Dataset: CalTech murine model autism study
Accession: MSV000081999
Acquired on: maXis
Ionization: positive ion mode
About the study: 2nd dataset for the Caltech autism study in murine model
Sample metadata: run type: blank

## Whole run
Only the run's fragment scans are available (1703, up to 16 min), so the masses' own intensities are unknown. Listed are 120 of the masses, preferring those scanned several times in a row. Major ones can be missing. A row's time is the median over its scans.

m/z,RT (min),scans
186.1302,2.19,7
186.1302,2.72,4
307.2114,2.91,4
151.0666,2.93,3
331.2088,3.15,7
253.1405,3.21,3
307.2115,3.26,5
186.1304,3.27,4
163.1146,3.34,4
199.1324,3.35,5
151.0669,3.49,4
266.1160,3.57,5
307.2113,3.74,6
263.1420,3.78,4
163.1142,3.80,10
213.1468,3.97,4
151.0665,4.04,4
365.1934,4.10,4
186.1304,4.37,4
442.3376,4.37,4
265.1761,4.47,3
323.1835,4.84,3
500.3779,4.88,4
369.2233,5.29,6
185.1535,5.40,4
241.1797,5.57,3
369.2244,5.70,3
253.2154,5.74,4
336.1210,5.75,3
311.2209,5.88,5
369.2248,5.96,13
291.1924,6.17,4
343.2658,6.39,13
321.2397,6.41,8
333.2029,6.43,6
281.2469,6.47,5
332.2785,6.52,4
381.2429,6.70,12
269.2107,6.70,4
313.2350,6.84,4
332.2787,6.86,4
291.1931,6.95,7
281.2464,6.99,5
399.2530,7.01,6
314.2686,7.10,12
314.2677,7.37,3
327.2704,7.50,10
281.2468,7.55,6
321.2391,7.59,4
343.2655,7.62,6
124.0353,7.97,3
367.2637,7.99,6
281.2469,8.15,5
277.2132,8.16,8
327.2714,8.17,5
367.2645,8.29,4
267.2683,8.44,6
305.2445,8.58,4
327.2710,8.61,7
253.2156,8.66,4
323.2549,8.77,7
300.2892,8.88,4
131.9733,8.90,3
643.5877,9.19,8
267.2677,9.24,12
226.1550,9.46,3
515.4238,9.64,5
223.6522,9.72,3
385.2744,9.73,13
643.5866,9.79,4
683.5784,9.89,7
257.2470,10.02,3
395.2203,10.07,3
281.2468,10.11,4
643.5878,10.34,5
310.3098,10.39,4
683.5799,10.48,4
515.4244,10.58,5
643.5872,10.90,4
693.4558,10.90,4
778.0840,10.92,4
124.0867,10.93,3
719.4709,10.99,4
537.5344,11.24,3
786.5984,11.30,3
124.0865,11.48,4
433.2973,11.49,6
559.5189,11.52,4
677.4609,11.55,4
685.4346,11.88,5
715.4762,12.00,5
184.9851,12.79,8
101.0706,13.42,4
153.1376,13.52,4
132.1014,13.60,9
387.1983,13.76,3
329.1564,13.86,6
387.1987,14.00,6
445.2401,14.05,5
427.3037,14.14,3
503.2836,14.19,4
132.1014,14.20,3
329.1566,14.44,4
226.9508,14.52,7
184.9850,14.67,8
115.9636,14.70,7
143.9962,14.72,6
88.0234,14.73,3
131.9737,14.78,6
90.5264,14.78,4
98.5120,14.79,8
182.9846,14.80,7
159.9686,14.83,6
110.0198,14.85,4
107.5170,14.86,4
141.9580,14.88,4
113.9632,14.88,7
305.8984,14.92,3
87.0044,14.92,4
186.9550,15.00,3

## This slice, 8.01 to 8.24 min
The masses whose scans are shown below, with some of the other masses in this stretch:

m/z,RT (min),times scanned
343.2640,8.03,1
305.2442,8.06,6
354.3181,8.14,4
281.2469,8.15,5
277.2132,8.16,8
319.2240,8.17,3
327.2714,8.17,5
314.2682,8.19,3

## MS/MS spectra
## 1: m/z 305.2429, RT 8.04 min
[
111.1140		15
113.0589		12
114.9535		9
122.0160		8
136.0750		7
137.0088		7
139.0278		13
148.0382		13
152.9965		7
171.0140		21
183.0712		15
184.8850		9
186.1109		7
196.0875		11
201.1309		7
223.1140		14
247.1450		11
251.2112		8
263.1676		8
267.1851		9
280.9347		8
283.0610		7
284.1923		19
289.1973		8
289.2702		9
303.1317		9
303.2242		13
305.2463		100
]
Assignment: Ion formula C18H34NaO2+; adduct and structure open. Another ion of the same compound would help confirm this. Much of the strong signal is not assigned to this ion.

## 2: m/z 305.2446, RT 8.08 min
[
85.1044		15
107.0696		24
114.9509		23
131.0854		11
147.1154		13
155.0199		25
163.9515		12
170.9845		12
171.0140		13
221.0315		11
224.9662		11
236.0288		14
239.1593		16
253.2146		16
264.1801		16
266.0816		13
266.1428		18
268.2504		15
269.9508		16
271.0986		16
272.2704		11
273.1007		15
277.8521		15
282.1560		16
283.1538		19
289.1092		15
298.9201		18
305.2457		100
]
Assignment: Ion formula C18H34NaO2+; adduct and structure open. Another ion of the same compound would help confirm this. Much of the strong signal is not assigned to this ion.

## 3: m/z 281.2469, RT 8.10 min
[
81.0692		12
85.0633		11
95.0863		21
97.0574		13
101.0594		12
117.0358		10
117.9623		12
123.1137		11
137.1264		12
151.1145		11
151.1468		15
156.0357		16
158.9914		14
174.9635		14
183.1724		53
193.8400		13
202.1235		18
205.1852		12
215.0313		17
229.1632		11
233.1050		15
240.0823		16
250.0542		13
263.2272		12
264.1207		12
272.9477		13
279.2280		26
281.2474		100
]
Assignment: Best ion formula, uncertain: C18H33O2+. Much of the strong signal is not assigned to this ion.

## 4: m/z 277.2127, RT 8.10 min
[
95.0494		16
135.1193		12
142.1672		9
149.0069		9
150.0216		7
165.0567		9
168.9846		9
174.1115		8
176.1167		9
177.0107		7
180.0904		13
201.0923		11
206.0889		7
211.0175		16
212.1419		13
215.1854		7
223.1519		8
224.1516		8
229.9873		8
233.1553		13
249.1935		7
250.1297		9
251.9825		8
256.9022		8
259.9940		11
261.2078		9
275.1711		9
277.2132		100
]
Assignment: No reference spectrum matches. No confident formula.

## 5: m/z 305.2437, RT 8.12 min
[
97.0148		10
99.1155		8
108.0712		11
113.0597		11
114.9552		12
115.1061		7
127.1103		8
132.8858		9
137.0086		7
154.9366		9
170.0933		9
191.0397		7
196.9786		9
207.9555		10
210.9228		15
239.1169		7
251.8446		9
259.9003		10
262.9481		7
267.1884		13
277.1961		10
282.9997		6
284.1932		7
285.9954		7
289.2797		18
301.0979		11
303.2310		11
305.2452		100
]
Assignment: Ion formula C18H34NaO2+; adduct and structure open. Another ion of the same compound would help confirm this.

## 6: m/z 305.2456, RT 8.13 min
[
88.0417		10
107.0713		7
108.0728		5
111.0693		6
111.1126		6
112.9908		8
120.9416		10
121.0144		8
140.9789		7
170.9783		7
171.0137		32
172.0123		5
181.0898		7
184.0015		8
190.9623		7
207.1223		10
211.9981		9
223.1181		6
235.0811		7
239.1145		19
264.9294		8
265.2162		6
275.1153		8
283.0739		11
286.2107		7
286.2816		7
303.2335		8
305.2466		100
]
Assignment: Best ion formula, uncertain: C18H34NaO2+. Another ion of the same compound would help confirm this.

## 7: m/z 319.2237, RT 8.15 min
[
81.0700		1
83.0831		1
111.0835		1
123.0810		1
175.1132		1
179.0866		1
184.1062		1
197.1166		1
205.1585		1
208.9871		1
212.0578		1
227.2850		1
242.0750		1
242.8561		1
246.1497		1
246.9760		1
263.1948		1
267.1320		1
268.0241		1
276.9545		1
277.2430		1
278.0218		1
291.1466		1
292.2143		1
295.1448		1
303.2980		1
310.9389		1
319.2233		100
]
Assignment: Ion formula C18H32NaO3+; adduct and structure open. Another ion of the same compound would help confirm this.

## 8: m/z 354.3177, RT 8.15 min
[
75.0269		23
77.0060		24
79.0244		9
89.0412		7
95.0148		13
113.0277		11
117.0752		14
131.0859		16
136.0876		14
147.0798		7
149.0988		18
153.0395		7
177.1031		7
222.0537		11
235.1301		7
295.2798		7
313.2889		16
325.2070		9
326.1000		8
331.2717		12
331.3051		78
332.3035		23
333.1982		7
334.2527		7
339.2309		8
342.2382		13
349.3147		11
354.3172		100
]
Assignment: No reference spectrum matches. No confident formula. Fragments with one fitting formula: 131.0859 C10H11+.

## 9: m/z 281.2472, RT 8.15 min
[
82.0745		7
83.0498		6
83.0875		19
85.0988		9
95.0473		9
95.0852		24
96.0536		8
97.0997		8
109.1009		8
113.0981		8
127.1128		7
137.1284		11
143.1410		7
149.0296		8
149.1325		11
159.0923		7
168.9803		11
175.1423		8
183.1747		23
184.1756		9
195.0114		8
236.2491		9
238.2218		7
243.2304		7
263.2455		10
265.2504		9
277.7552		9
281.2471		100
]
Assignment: Best ion formula, uncertain: C18H33O2+.

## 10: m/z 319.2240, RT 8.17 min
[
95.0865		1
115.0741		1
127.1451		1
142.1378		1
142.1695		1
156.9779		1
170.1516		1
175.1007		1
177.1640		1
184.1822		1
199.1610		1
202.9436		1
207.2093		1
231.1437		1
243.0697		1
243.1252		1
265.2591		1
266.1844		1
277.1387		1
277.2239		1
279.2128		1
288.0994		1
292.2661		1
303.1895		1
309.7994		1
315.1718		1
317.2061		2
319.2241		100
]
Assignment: Ion formula C18H32NaO3+; adduct and structure open. Another ion of the same compound would help confirm this.

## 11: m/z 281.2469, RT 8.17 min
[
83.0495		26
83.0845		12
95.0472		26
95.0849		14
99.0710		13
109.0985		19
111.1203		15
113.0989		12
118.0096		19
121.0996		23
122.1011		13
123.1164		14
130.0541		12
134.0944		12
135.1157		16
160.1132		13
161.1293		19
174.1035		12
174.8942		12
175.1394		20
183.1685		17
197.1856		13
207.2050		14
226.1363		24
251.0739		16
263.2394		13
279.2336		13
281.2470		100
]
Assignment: Ion formula C18H33O2+; adduct and structure open. Much of the strong signal is not assigned to this ion.

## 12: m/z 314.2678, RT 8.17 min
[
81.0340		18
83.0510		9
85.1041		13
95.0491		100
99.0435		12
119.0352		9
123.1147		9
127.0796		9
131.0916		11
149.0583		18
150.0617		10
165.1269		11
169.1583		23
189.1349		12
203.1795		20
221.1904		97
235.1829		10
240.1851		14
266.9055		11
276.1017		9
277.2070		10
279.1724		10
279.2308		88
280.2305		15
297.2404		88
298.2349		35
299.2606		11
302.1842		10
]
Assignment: Ion formula C18H36NO3+; adduct and structure open.
Peaks:
- 298.2349 = C17H32NO3+ loss of CH4
- 297.2404 = C18H33O3+ loss of NH3
- 279.2308 = C18H31O2+ loss of H2O + NH3
- 221.1904 = C15H25O+
- 203.1795 = C15H23+
- 169.1583 = C11H21O+ loss of C7H15NO2
- 165.1269 = C11H17O+
- 99.0435 = C5H7O2+
- 95.0491 = C6H7O+
- 81.0340 = C5H5O+

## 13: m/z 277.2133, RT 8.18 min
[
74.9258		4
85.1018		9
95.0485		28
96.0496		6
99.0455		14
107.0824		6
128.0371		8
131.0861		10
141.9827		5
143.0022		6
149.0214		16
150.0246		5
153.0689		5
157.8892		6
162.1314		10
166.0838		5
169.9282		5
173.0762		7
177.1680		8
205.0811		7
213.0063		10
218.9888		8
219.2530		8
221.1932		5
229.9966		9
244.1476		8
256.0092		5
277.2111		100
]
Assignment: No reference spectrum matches. No confident formula. Fragments with one fitting formula: 85.1018 C6H13+.

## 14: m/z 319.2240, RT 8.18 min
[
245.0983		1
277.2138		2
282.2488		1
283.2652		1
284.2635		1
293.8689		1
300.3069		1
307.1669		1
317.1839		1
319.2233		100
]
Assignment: Ion formula C18H32NaO3+; adduct and structure open. Another ion of the same compound would help confirm this.

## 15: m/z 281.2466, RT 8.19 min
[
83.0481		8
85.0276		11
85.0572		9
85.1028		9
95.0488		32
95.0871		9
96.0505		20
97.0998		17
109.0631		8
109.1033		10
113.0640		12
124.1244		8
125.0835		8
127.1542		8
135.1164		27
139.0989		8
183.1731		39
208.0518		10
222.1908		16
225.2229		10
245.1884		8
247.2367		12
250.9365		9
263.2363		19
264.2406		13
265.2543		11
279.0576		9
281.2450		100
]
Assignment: Ion formula C18H33O2+; adduct and structure open.

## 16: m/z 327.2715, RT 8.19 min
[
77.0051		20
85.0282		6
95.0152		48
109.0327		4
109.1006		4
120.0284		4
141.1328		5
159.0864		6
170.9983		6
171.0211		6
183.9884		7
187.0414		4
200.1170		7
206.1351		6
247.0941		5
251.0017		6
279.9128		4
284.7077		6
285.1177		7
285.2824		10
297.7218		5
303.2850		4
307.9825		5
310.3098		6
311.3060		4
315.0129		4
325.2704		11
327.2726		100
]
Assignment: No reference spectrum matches. No confident formula. Fragments with one fitting formula: 109.1006 C8H13+, 85.0282 C4H5O2+.

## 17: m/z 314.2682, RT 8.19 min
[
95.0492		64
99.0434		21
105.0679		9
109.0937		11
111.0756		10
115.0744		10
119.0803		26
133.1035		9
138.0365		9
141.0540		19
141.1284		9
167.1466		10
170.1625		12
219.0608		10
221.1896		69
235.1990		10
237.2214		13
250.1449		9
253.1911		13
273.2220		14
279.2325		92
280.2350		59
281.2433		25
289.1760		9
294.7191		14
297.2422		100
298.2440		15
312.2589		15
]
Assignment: Ion formula C18H36NO3+; adduct and structure open.
Chance of each structure for C18H32O3 [M+NH4]+:
- 3-oxo-2-pentyl-cyclopentaneoctanoic acid, CCCCCC1C(=O)CCC1CCCCCCCC(=O)O (0.20)
- Rhizobialide, CCCCCCC(=O)CCCCCCCC1CCC(=O)O1 (0.08)
- something else (0.72)
Peaks:
- 297.2422 = C18H33O3+ loss of NH3
- 279.2325 = C18H31O2+ loss of H2O + NH3
- 237.2214 = C16H29O+ loss of C2H7NO2
- 221.1896 = C15H25O+
- 141.1284 = C9H17O+ loss of C9H19NO2
- 141.0540 = C7H9O3+
- 115.0744 = C6H11O2+ loss of C12H25NO
- 99.0434 = C5H7O2+
- 95.0492 = C6H7O+

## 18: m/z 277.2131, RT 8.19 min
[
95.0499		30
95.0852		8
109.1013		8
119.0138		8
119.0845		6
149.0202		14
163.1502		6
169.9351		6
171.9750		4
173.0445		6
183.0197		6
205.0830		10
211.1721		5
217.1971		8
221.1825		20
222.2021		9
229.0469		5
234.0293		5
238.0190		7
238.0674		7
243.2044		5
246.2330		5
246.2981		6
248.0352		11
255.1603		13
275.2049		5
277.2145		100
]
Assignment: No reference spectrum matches. No confident formula. Fragments with one fitting formula: 109.1013 C8H13+, 95.0852 C7H11+.

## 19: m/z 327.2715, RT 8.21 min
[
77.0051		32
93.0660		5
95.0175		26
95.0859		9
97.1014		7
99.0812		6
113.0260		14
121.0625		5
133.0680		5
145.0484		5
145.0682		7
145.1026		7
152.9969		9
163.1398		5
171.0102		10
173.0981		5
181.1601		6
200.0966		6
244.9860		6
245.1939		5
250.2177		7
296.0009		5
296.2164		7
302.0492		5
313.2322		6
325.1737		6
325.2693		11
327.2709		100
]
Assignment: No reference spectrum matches. No confident formula. Fragments with one fitting formula: 99.0812 C6H11O+, 97.1014 C7H13+, 95.0859 C7H11+.

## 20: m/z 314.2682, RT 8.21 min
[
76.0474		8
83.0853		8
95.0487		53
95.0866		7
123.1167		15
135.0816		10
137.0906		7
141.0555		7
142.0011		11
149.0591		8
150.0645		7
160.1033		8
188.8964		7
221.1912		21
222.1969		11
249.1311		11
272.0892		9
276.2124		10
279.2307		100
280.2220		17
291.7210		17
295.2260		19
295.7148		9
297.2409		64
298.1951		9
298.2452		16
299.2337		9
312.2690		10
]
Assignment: Ion formula C18H36NO3+; adduct and structure open.
Chance of each structure for C18H32O3 [M+NH4]+:
- 3-oxo-2-pentyl-cyclopentaneoctanoic acid, CCCCCC1C(=O)CCC1CCCCCCCC(=O)O (0.18)
- Rhizobialide, CCCCCCC(=O)CCCCCCCC1CCC(=O)O1 (0.05)
- something else (0.77)
Peaks:
- 297.2409 = C18H33O3+ loss of NH3
- 279.2307 = C18H31O2+ loss of H2O + NH3
- 221.1912 = C15H25O+
- 141.0555 = C7H9O3+
- 123.1167 = C9H15+ loss of C9H21NO3
- 95.0866 = C7H11+
- 95.0487 = C6H7O+
- 83.0853 = C6H11+

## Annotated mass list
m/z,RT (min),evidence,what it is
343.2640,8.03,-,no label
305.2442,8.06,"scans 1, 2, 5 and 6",probably C18H34NaO2+ (the spectrum may be mixed)
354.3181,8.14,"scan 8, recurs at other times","no label (perhaps background, or a peak's tail)"
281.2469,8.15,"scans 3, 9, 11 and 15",tentatively C18H33O2+ (the spectrum may be mixed)
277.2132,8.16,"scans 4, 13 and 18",no label
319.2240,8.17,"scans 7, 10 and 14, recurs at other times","probably C18H32NaO3+ (perhaps background, or a peak's tail)"
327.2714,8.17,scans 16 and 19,no label
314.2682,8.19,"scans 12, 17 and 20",C18H36NO3+